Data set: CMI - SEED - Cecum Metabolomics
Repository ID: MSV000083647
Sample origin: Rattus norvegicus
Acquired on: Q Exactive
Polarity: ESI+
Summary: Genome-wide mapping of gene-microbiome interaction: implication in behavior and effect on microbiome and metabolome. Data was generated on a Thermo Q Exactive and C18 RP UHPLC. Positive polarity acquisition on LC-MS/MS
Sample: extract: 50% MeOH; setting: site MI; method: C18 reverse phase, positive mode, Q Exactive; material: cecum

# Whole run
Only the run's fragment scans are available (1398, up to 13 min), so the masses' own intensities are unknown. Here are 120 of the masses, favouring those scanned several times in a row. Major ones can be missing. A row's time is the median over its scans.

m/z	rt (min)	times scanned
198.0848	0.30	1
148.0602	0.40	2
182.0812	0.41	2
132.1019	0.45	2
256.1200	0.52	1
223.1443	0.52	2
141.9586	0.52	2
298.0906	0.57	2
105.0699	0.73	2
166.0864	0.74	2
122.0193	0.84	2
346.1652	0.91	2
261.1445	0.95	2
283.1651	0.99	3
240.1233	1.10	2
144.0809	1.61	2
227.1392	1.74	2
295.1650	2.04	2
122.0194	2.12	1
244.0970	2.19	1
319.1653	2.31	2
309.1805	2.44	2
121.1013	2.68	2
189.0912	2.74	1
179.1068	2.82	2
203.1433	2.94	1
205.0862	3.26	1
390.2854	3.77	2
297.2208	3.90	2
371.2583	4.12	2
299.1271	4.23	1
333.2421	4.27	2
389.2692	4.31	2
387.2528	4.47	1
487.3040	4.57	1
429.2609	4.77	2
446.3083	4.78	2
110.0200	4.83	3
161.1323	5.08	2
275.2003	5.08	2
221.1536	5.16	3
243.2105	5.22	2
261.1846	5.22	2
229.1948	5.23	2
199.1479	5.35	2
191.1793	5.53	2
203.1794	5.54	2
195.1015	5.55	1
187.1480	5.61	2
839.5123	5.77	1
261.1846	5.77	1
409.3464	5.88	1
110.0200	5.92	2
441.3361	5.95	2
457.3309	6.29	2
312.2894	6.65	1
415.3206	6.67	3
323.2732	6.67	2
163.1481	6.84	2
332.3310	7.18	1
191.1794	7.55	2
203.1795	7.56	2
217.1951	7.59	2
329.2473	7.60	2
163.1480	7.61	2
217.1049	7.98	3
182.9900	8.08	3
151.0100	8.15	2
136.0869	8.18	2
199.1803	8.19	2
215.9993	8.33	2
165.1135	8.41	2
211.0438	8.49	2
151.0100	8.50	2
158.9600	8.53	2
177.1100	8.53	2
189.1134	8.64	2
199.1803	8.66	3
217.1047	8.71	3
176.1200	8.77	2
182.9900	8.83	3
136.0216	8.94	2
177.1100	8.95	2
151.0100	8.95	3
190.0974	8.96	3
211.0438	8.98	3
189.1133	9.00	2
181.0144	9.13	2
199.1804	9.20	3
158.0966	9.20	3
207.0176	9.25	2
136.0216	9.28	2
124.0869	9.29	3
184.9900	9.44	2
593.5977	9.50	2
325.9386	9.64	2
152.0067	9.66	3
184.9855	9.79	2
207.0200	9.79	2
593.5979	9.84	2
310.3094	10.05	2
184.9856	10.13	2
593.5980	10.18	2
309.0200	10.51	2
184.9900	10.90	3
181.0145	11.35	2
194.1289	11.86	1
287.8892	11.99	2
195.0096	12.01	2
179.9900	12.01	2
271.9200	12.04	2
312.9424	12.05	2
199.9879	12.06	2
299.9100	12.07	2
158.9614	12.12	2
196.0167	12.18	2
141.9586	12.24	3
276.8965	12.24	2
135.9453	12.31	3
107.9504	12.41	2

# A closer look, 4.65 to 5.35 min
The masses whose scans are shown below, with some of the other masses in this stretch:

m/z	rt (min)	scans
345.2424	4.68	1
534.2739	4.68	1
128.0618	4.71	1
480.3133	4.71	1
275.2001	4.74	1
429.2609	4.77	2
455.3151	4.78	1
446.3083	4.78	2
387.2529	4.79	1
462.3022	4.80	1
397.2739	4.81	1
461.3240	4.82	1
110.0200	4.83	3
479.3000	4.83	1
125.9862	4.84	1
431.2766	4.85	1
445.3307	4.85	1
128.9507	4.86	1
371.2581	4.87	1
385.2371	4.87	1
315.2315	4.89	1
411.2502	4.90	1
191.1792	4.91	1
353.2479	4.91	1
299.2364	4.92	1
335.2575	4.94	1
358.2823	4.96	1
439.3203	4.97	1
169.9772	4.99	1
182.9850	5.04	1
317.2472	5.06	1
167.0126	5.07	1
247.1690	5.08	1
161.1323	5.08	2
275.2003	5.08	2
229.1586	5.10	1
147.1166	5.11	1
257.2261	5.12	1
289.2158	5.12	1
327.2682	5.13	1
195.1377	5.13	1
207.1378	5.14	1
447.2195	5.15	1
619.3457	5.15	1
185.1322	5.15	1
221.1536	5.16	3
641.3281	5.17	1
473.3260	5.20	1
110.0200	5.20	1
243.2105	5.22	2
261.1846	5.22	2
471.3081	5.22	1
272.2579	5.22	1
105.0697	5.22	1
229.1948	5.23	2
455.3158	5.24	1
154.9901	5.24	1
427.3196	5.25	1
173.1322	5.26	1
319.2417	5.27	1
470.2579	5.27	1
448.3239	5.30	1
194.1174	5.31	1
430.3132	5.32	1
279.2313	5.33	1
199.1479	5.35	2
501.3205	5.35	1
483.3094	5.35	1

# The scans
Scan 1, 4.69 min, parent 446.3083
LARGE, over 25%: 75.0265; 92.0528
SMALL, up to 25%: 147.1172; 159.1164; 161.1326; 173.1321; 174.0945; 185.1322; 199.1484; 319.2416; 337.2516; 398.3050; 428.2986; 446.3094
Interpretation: Ion formula probably C27H44NO2S+. Confidence 0.72.
Annotated peaks: 446.3094 = C27H44NO2S+ precursor; 428.2986 = C27H42NOS+ (H2O lost); 398.3050 = C26H40NO2+ (CH4S lost); 337.2516 = C24H33O+; 319.2416 = C24H31+; 199.1484 = C15H19+; 185.1322 = C14H17+; 174.0945 = C8H16NOS+; 173.1321 = C13H17+; 161.1326 = C12H17+; 159.1164 = C12H15+; 147.1172 = C11H15+; 92.0528 = C3H10NS+; 75.0265 = C3H7S+
Ranked candidates: CSCCNC(=O)CCC(C)C1CCC2C3C(O)C(O)C4CC(O)CCC4(C)C3CCC12C as [M+H-2H2O]+, p=0.17; CSCCNC(=O)CCC(C)C1CCC2C3C(O)CC4CC(=O)CCC4(C)C3CCC12C as [M+H-H2O]+ (in silico), p=0.06; something else, p=0.77

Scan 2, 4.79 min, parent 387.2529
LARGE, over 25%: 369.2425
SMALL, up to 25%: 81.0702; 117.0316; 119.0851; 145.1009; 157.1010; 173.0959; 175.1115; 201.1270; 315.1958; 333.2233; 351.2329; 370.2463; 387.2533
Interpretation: The ion is C24H35O4+. Confidence 1.00. Class: Steroids and steroid derivatives.
Annotated peaks: 387.2533 = C24H35O4+ precursor; 369.2425 = C24H33O3+ (H2O lost); 351.2329 = C24H31O2+ (2 H2O lost); 315.1958 = C20H27O3+ (C4H8O lost); 201.1270 = C14H17O+; 175.1115 = C12H15O+; 173.0959 = C12H13O+; 145.1009 = C11H13+; 119.0851 = C9H11+; 81.0702 = C6H9+

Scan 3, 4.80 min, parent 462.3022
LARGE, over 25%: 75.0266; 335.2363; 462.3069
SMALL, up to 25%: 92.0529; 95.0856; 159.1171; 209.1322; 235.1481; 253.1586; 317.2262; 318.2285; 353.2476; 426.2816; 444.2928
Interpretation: Tentatively CSCCNC(=O)CCC(C)C1CCC2C3C(=O)CC4CC(O)CCC4(C)C3CC(O)C12C (C27H45NO4S, [M+H-H2O]+). Confidence 0.58.
Annotated peaks: 462.3069 = C27H44NO3S+ precursor; 444.2928 = C27H42NO2S+ (H2O lost); 426.2816 = C27H40NOS+ (2 H2O lost); 353.2476 = C24H33O2+; 335.2363 = C24H31O+; 317.2262 = C24H29+; 253.1586 = C18H21O+; 235.1481 = C18H19+; 209.1322 = C16H17+; 159.1171 = C12H15+; 95.0856 = C7H11+; 92.0529 = C3H10NS+; 75.0266 = C3H7S+
Ranked candidates for C27H45NO4S [M+H-H2O]+: CSCCNC(=O)CCC(C)C1CCC2C3C(=O)CC4CC(O)CCC4(C)C3CC(O)C12C, p=0.58; something else, p=0.42

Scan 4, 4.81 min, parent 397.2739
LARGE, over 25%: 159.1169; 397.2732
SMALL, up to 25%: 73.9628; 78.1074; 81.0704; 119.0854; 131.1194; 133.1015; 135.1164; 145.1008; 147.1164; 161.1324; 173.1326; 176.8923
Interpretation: Ion formula probably C26H37O3+. Confidence 0.53.
Annotated peaks: 397.2732 = C26H37O3+ precursor; 173.1326 = C13H17+; 161.1324 = C12H17+; 159.1169 = C12H15+; 147.1164 = C11H15+; 145.1008 = C11H13+; 135.1164 = C10H15+; 133.1015 = C10H13+; 119.0854 = C9H11+; 81.0704 = C6H9+

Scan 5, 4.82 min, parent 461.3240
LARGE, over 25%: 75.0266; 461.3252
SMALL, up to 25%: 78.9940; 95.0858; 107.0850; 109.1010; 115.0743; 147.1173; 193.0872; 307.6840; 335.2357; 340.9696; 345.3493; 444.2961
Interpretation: Fragments with one fitting formula: 147.1173 C11H15+, 109.1010 C8H13+, 107.0850 C8H11+, 95.0858 C7H11+. No formula scored well. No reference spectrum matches.

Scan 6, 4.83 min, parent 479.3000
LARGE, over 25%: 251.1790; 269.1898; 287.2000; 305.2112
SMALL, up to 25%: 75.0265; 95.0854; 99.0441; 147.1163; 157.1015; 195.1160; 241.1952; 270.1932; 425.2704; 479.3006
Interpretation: Ion C27H43O7+, likely [M+H]+ of C27H42O7; structure open. Confidence 0.98.
Annotated peaks: 479.3006 = C27H43O7+ precursor; 305.2112 = C19H29O3+; 287.2000 = C19H27O2+; 269.1898 = C19H25O+; 251.1790 = C19H23+; 241.1952 = C18H25+; 95.0854 = C7H11+

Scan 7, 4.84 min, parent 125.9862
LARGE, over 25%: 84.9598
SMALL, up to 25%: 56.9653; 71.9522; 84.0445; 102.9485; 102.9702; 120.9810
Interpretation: Likely calcium adduct ion: CaC3H4NO2+. Confidence 0.65.

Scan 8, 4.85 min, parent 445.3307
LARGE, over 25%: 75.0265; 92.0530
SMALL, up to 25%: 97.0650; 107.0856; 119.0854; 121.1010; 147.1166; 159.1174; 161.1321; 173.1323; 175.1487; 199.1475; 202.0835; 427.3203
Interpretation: Fragments with one fitting formula: 173.1323 C13H17+, 161.1321 C12H17+, 159.1174 C12H15+, 147.1166 C11H15+, 121.1010 C9H13+, 119.0854 C9H11+, 107.0856 C8H11+, 97.0650 C6H9O+. No formula scored well. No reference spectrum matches.

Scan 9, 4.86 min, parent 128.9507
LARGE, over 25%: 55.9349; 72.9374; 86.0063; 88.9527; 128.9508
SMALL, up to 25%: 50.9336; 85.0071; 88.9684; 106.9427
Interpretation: Reads as inorganic or metal-containing ion. Confidence 0.80.

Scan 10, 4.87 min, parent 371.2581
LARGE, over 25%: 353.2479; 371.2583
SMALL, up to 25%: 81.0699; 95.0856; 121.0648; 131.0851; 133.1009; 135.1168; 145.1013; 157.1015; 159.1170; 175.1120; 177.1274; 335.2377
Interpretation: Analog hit: Muricholic acid | CC(CCC(=O)O)C1CCC2C3C(O)C(O)C4CC(O)CCC4(C)C3CCC12C | [M+H-2H2O]+ | delta -2.0157 | -H2. Ion formula C24H35O3+. The link is tentative.
Annotated peaks: 371.2583 = C24H35O3+ precursor; 353.2479 = C24H33O2+ (H2O lost); 335.2377 = C24H31O+ (2 H2O lost); 177.1274 = C12H17O+; 175.1120 = C12H15O+; 159.1170 = C12H15+; 157.1015 = C12H13+; 145.1013 = C11H13+; 135.1168 = C10H15+; 133.1009 = C10H13+; 131.0851 = C10H11+; 121.0648 = C8H9O+; 95.0856 = C7H11+; 81.0699 = C6H9+

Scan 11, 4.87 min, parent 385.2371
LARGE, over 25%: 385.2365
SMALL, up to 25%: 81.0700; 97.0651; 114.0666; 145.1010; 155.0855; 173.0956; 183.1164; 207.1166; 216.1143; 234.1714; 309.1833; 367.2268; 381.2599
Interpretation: The ion is C24H33O4+. Confidence 0.96.
Annotated peaks: 385.2365 = C24H33O4+ precursor; 367.2268 = C24H31O3+ (H2O lost); 216.1143 = C14H16O2+•; 207.1166 = C16H15+; 183.1164 = C14H15+; 173.0956 = C12H13O+; 155.0855 = C12H11+; 145.1010 = C11H13+; 97.0651 = C6H9O+; 81.0700 = C6H9+
Ranked candidates for C24H32O4 [M+H]+: CC(=O)CCC1(O)CCC2C3C4CC4C4=CC(=O)CCC4(C)C34OC4CC21C, p=0.13; CC12CCC(=O)C=C1C1CC1C1C2CCC2(O)C1C1CC1C2(C)CCC(=O)O, p=0.09; CC12CCC(=O)C=C1C1CC1C1C2CCC2(C)C1CC=CC2(O)CCC(=O)O, p=0.07; something else, p=0.71

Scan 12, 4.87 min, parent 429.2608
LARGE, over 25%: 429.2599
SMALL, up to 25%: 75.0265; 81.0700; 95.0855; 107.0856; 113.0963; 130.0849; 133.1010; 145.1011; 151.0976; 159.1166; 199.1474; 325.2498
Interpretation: Ion C24H38NaO5+, likely [M+Na]+ of C24H38O5; structure open. A better scan would help confirm this. Confidence 0.78.
Annotated peaks: 429.2599 = C24H38NaO5+ precursor; 325.2498 = C21H34NaO+; 199.1474 = C15H19+; 159.1166 = C12H15+; 145.1011 = C11H13+; 133.1010 = C10H13+; 113.0963 = C7H13O+; 107.0856 = C8H11+; 95.0855 = C7H11+; 81.0700 = C6H9+
Ranked candidates for C24H38O5 [M+Na]+: 3alpha,6beta,7beta-Trihydroxy-5beta-chol-22-en-24-oic Acid, CC(C=CC(=O)O)C1CCC2C3C(O)C(O)C4CC(O)CCC4(C)C3CCC12C, p=0.11; 3alpha,12beta-Dihydroxy-11-oxo-5beta-cholan-24-oic Acid, CC(CCC(=O)O)C1CCC2C3CCC4CC(O)CCC4(C)C3C(=O)C(O)C12C, p=0.03; something else, p=0.86

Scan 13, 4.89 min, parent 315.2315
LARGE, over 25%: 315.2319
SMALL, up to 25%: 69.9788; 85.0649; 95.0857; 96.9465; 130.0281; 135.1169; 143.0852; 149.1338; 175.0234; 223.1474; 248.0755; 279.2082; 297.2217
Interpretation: The ion is C21H31O2+. Confidence 0.98.
Annotated peaks: 315.2319 = C21H31O2+ precursor; 297.2217 = C21H29O+ (H2O lost); 143.0852 = C11H11+; 135.1169 = C10H15+; 95.0857 = C7H11+; 85.0649 = C5H9O+

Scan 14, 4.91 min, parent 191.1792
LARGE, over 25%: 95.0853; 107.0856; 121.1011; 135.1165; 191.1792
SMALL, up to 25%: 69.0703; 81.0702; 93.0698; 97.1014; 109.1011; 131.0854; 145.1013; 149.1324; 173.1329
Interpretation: The ion is C14H23+. Confidence 1.00.
Annotated peaks: 191.1792 = C14H23+ precursor; 149.1324 = C11H17+ (C3H6 lost); 135.1165 = C10H15+ (C4H8 lost); 121.1011 = C9H13+ (C5H10 lost); 109.1011 = C8H13+ (C6H10 lost); 107.0856 = C8H11+ (C6H12 lost); 97.1014 = C7H13+ (C7H10 lost); 95.0853 = C7H11+ (C7H12 lost); 93.0698 = C7H9+ (C7H14 lost); 81.0702 = C6H9+; 69.0703 = C5H9+

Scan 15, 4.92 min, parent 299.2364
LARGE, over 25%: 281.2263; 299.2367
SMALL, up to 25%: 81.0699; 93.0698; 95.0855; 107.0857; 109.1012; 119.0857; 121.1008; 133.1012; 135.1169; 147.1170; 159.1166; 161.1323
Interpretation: The ion is C21H31O+. Confidence 1.00.
Annotated peaks: 299.2367 = C21H31O+ precursor; 281.2263 = C21H29+ (H2O lost); 161.1323 = C12H17+; 159.1166 = C12H15+; 147.1170 = C11H15+; 135.1169 = C10H15+; 133.1012 = C10H13+; 121.1008 = C9H13+; 119.0857 = C9H11+; 109.1012 = C8H13+; 107.0857 = C8H11+; 95.0855 = C7H11+; 93.0698 = C7H9+; 81.0699 = C6H9+

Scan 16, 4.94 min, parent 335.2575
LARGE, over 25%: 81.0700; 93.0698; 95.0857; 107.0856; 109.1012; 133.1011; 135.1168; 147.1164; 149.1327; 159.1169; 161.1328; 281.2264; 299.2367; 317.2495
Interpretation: [M+H]+ of C21H34O3. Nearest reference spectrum 11-Keto-pregnanediol, CC(O)C1CCC2C3CCC4CC(O)CCC4(C)C3C(=O)CC12C; the fit is partial, so an isomer is as likely.
Annotated peaks: 299.2367 = C21H31O+ (2 H2O lost); 281.2264 = C21H29+ (3 H2O lost); 161.1328 = C12H17+; 159.1169 = C12H15+; 149.1327 = C11H17+; 147.1164 = C11H15+; 135.1168 = C10H15+; 133.1011 = C10H13+; 109.1012 = C8H13+; 107.0856 = C8H11+; 95.0857 = C7H11+

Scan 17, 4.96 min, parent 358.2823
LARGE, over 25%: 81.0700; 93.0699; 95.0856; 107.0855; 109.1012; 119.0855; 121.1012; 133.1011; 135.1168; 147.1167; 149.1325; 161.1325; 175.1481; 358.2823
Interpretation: Ion formula probably C24H37O2+. The selected precursor is its M+1 isotope peak. Confidence 0.56.

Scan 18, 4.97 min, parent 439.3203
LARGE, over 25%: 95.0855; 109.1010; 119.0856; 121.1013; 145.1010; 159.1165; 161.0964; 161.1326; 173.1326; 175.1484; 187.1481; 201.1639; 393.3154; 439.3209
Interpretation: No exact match. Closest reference: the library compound, CC(=CCCC(C)C1CCC2(C)C3=CCC4C(C)(C)C(=O)CCC4(C)C3CCC12C)C(=O)O ([M+H]+ 455.3520), shifted by -16.0313 (-CH4). Ion C29H43O3+, neutral C29H42O3. The formula is firmer than the structure.
Annotated peaks: 439.3209 = C29H43O3+ precursor; 201.1639 = C15H21+; 187.1481 = C14H19+; 175.1484 = C13H19+; 173.1326 = C13H17+; 161.1326 = C12H17+; 161.0964 = C11H13O+; 159.1165 = C12H15+; 145.1010 = C11H13+; 121.1013 = C9H13+; 119.0856 = C9H11+; 109.1010 = C8H13+; 95.0855 = C7H11+

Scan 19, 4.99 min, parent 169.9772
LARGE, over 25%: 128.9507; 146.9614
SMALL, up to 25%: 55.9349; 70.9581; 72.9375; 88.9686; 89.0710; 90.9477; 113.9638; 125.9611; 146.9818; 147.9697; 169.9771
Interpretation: Reads as inorganic or metal-containing ion. Confidence 0.80.

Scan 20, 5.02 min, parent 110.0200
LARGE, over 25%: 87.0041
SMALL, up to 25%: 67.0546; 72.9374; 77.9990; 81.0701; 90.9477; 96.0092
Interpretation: Reads as inorganic or metal-containing ion. A better scan would help confirm this. Confidence 0.90.

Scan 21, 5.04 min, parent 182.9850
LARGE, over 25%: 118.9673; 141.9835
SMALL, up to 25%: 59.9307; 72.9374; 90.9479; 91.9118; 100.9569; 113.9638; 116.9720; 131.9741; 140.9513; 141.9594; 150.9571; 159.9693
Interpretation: Reads as inorganic or metal-containing ion. Confidence 0.80.

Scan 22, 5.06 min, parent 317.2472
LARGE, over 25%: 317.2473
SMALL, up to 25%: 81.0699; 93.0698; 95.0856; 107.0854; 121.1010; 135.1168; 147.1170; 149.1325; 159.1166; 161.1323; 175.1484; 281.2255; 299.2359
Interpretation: Ion C21H33O2+, likely [M+H]+ of C21H32O2; structure open. Confidence 0.94.
Annotated peaks: 317.2473 = C21H33O2+ precursor; 281.2255 = C21H29+ (2 H2O lost); 175.1484 = C13H19+; 161.1323 = C12H17+; 159.1166 = C12H15+; 149.1325 = C11H17+; 147.1170 = C11H15+; 135.1168 = C10H15+; 121.1010 = C9H13+; 107.0854 = C8H11+; 95.0856 = C7H11+; 93.0698 = C7H9+; 81.0699 = C6H9+

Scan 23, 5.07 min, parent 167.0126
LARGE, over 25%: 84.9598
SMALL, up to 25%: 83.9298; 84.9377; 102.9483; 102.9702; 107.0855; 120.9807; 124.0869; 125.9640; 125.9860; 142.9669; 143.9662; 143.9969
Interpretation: Reads as inorganic or metal-containing ion. Confidence 0.80.

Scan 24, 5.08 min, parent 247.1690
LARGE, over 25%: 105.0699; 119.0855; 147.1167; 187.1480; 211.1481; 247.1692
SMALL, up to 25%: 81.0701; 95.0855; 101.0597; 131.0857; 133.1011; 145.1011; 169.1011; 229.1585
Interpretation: The ion is C16H23O2+. Confidence 1.00.
Annotated peaks: 247.1692 = C16H23O2+ precursor; 229.1585 = C16H21O+ (H2O lost); 211.1481 = C16H19+ (2 H2O lost); 187.1480 = C14H19+ (C2H4O2 lost); 169.1011 = C13H13+; 147.1167 = C11H15+; 145.1011 = C11H13+; 133.1011 = C10H13+; 131.0857 = C10H11+; 119.0855 = C9H11+; 105.0699 = C8H9+; 101.0597 = C5H9O2+; 95.0855 = C7H11+; 81.0701 = C6H9+

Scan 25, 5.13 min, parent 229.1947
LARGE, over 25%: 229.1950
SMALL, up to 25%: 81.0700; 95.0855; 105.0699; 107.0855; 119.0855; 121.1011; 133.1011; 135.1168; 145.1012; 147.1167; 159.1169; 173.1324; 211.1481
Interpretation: The ion is C17H25+. Confidence 0.99.
Annotated peaks: 229.1950 = C17H25+ precursor; 173.1324 = C13H17+ (C4H8 lost); 159.1169 = C12H15+ (C5H10 lost); 147.1167 = C11H15+ (C6H10 lost); 145.1012 = C11H13+ (C6H12 lost); 135.1168 = C10H15+ (C7H10 lost); 133.1011 = C10H13+ (C7H12 lost); 121.1011 = C9H13+; 119.0855 = C9H11+; 107.0855 = C8H11+; 105.0699 = C8H9+; 95.0855 = C7H11+; 81.0700 = C6H9+

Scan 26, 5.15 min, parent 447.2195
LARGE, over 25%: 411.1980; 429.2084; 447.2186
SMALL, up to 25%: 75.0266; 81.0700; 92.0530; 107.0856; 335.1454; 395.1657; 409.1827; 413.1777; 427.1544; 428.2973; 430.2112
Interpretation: Mass differences fit H2O to 429.2084, 2 H2O to 411.1980. Candidate ion formulas, none certain: C25H35O5S+ 0.42. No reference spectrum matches.

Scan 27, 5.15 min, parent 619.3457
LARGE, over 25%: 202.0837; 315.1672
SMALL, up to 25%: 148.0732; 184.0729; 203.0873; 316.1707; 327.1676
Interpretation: [M+Na]+ of C33H48N4O6, probably Stercobilinogen, CCC1C(=O)NC(Cc2[nH]c(Cc3[nH]c(CC4NC(=O)C(C)C4CC)c(C)c3CCC(=O)O)c(CCC(=O)O)c2C)C1C. Confidence 0.77.
Annotated peaks: 327.1676 = C17H24N2NaO3+; 202.0837 = C10H13NNaO2+; 148.0732 = C7H11NNaO+
Ranked candidates for C33H48N4O6 [M+Na]+: Stercobilinogen, CCC1C(=O)NC(Cc2[nH]c(Cc3[nH]c(CC4NC(=O)C(C)C4CC)c(C)c3CCC(=O)O)c(CCC(=O)O)c2C)C1C, p=0.77; something else, p=0.23

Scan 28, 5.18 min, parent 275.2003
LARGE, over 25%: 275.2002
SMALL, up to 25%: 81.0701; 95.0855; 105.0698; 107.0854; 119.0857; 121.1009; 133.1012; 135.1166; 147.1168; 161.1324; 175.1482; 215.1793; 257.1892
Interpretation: Mass differences fit H2O to 257.1892, C2H4O2 to 215.1793. Fragments with one fitting formula: 161.1324 C12H17+, 147.1168 C11H15+, 135.1166 C10H15+, 133.1012 C10H13+, 121.1009 C9H13+, 119.0857 C9H11+, 107.0854 C8H11+, 105.0698 C8H9+, 95.0855 C7H11+, 81.0701 C6H9+. No formula scored well. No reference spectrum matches.

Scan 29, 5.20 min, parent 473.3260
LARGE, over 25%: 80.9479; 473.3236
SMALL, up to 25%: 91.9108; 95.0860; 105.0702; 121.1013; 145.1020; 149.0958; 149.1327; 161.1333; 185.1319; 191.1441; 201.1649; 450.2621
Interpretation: Ion formula probably C29H45O5+.

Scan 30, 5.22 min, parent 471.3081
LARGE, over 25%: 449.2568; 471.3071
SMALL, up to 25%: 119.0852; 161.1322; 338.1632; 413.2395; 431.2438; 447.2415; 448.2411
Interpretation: Ion formula probably C27H44NaO5+. A better scan would help confirm this.

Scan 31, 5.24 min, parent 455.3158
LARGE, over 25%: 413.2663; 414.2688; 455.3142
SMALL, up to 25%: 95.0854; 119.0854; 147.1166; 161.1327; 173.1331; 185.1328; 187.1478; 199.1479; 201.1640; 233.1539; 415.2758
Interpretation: The ion is C29H43O4+. A better scan would help confirm this.

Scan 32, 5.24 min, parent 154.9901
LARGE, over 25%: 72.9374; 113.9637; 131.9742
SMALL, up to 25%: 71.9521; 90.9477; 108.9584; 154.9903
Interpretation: Reads as inorganic or metal-containing ion. Confidence 0.80.

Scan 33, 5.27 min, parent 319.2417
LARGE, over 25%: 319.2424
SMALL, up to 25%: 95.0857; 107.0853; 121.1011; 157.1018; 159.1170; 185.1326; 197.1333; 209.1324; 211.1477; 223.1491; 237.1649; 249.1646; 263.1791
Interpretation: Ion formula probably C24H31+. Confidence 0.72.
Annotated peaks: 319.2424 = C24H31+ precursor; 263.1791 = C20H23+ (C4H8 lost); 249.1646 = C19H21+ (C5H10 lost); 223.1491 = C17H19+ (C7H12 lost); 211.1477 = C16H19+; 209.1324 = C16H17+; 197.1333 = C15H17+; 185.1326 = C14H17+; 159.1170 = C12H15+; 157.1018 = C12H13+; 121.1011 = C9H13+; 107.0853 = C8H11+; 95.0857 = C7H11+

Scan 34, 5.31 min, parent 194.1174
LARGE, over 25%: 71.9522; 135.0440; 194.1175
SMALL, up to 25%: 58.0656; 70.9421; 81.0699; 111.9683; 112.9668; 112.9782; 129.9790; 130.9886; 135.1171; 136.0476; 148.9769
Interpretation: Ion C11H16NO2+, likely [M]+ of C11H16NO2; structure open. Confidence 0.80.
Annotated peaks: 194.1175 = C11H16NO2+ precursor; 135.1171 = C10H15+ (CHNO2 lost); 135.0440 = C8H7O2+ (C3H9N lost); 81.0699 = C6H9+; 58.0656 = C3H8N+
Ranked candidates for C11H16NO2 [M]+: (4-carboxyphenyl)methyl-trimethylazanium, C[N+](C)(C)Cc1ccc(C(=O)O)cc1, p=0.48; (3-carboxyphenyl)methyl-trimethylazanium, C[N+](C)(C)Cc1cccc(C(=O)O)c1, p=0.03; something else, p=0.49

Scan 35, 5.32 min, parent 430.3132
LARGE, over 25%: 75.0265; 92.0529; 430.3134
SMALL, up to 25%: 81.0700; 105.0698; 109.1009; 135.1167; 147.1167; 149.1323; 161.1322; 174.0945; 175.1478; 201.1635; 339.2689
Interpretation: Ion C27H44NOS+, likely [M+H-2H2O]+ of C27H47NO3S; structure open. Confidence 0.81.
Annotated peaks: 430.3134 = C27H44NOS+ precursor; 339.2689 = C24H35O+ (C3H9NS lost); 201.1635 = C15H21+; 175.1478 = C13H19+; 174.0945 = C8H16NOS+; 161.1322 = C12H17+; 149.1323 = C11H17+; 147.1167 = C11H15+; 135.1167 = C10H15+; 109.1009 = C8H13+; 105.0698 = C8H9+; 92.0529 = C3H10NS+; 81.0700 = C6H9+; 75.0265 = C3H7S+
Ranked candidates for C27H47NO3S [M+H-2H2O]+: CSCCNC(=O)CCC(C)C1CCC2C3C(O)CC4CC(O)CCC4(C)C3CCC12C, p=0.24; CSCCNC(=O)CCC(C)C1CCC2C3CC(O)C4CC(O)CCC4(C)C3CCC12C (in silico), p=0.11; CSCCNC(=O)CCC(C)C1CCC2C3CCC4CC(O)CCC4(C)C3CC(O)C12C, p=0.04; something else, p=0.61

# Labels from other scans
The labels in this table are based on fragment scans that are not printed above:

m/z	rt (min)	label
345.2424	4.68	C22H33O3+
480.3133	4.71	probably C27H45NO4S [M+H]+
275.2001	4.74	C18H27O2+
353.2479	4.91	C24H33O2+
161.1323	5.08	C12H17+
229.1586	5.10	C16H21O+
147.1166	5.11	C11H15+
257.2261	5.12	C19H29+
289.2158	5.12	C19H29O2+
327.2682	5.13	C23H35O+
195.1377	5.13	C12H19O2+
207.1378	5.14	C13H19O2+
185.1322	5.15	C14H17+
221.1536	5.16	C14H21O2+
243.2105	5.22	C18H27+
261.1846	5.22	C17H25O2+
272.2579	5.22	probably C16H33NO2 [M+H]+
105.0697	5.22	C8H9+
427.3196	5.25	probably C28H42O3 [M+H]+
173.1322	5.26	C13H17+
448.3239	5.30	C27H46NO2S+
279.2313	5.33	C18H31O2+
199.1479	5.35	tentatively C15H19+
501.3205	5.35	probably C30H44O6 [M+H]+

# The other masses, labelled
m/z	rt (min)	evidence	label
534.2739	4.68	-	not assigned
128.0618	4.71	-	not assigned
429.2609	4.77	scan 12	probably C24H38O5 [M+Na]+
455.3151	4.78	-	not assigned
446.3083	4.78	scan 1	tentatively C27H44NO2S+
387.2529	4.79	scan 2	C24H35O4+
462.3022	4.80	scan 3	tentatively CSCCNC(=O)CCC(C)C1CCC2C3C(=O)CC4CC(O)CCC4(C)C3CC(O)C12C, C27H45NO4S [M+H-H2O]+
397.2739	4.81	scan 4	tentatively C26H37O3+
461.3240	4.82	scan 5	not assigned
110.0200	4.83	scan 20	probably an inorganic or metal-containing ion
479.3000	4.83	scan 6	probably C27H42O7 [M+H]+
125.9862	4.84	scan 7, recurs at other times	probably a calcium adduct ion (perhaps background, or a peak's tail)
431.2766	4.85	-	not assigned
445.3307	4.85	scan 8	not assigned
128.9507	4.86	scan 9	probably an inorganic or metal-containing ion
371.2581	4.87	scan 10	C24H35O3+
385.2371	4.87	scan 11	C24H33O4+
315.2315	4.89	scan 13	C21H31O2+
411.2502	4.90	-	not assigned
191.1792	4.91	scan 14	C14H23+
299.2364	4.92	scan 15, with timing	probably [M+H-2H2O]+ of the molecule that gives 335.2575 (tentatively 11-Keto-pregnanediol or an isomer)
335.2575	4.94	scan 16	tentatively 11-Keto-pregnanediol or an isomer, C21H34O3 [M+H]+
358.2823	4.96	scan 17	perhaps an isotope peak of C24H37O2+
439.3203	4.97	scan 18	probably C29H42O3 [M+H]+
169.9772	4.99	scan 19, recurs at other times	probably an inorganic or metal-containing ion (perhaps background, or a peak's tail)
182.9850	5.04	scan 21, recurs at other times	probably an inorganic or metal-containing ion (perhaps background, or a peak's tail)
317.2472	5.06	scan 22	probably C21H32O2 [M+H]+
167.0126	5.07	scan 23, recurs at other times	probably an inorganic or metal-containing ion (perhaps background, or a peak's tail)
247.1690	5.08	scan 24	C16H23O2+
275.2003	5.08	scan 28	not assigned
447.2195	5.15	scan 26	not assigned
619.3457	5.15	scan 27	likely Stercobilinogen, C33H48N4O6 [M+Na]+
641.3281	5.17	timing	probably [M+2Na-H]+ of the molecule that gives 619.3457 (likely Stercobilinogen)
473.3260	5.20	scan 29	tentatively C29H45O5+
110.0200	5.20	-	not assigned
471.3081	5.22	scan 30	tentatively C27H44NaO5+
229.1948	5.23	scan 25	C17H25+
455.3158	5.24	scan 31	probably C29H43O4+
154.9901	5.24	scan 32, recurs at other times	probably an inorganic or metal-containing ion (perhaps background, or a peak's tail)
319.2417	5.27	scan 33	tentatively C24H31+
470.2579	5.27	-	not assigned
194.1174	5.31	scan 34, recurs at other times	probably C11H16NO2 [M]+ (perhaps background, or a peak's tail)
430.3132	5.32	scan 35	probably C27H47NO3S [M+H-2H2O]+
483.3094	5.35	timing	probably [M+H-H2O]+ of the molecule that gives 501.3205 (C30H44O6)

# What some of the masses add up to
- At 4.94 min, 2 masses probably come from one molecule, tentatively 11-Keto-pregnanediol or an isomer (C21H34O3): 335.2575 [M+H]+ and 299.2364 [M+H-2H2O]+.
- At 5.15 min, 2 masses probably come from one molecule, likely Stercobilinogen (C33H48N4O6): 619.3457 [M+Na]+ and 641.3281 [M+2Na-H]+.
- At 5.35 min, 2 masses probably come from one molecule, C30H44O6: 501.3205 [M+H]+ and 483.3094 [M+H-H2O]+.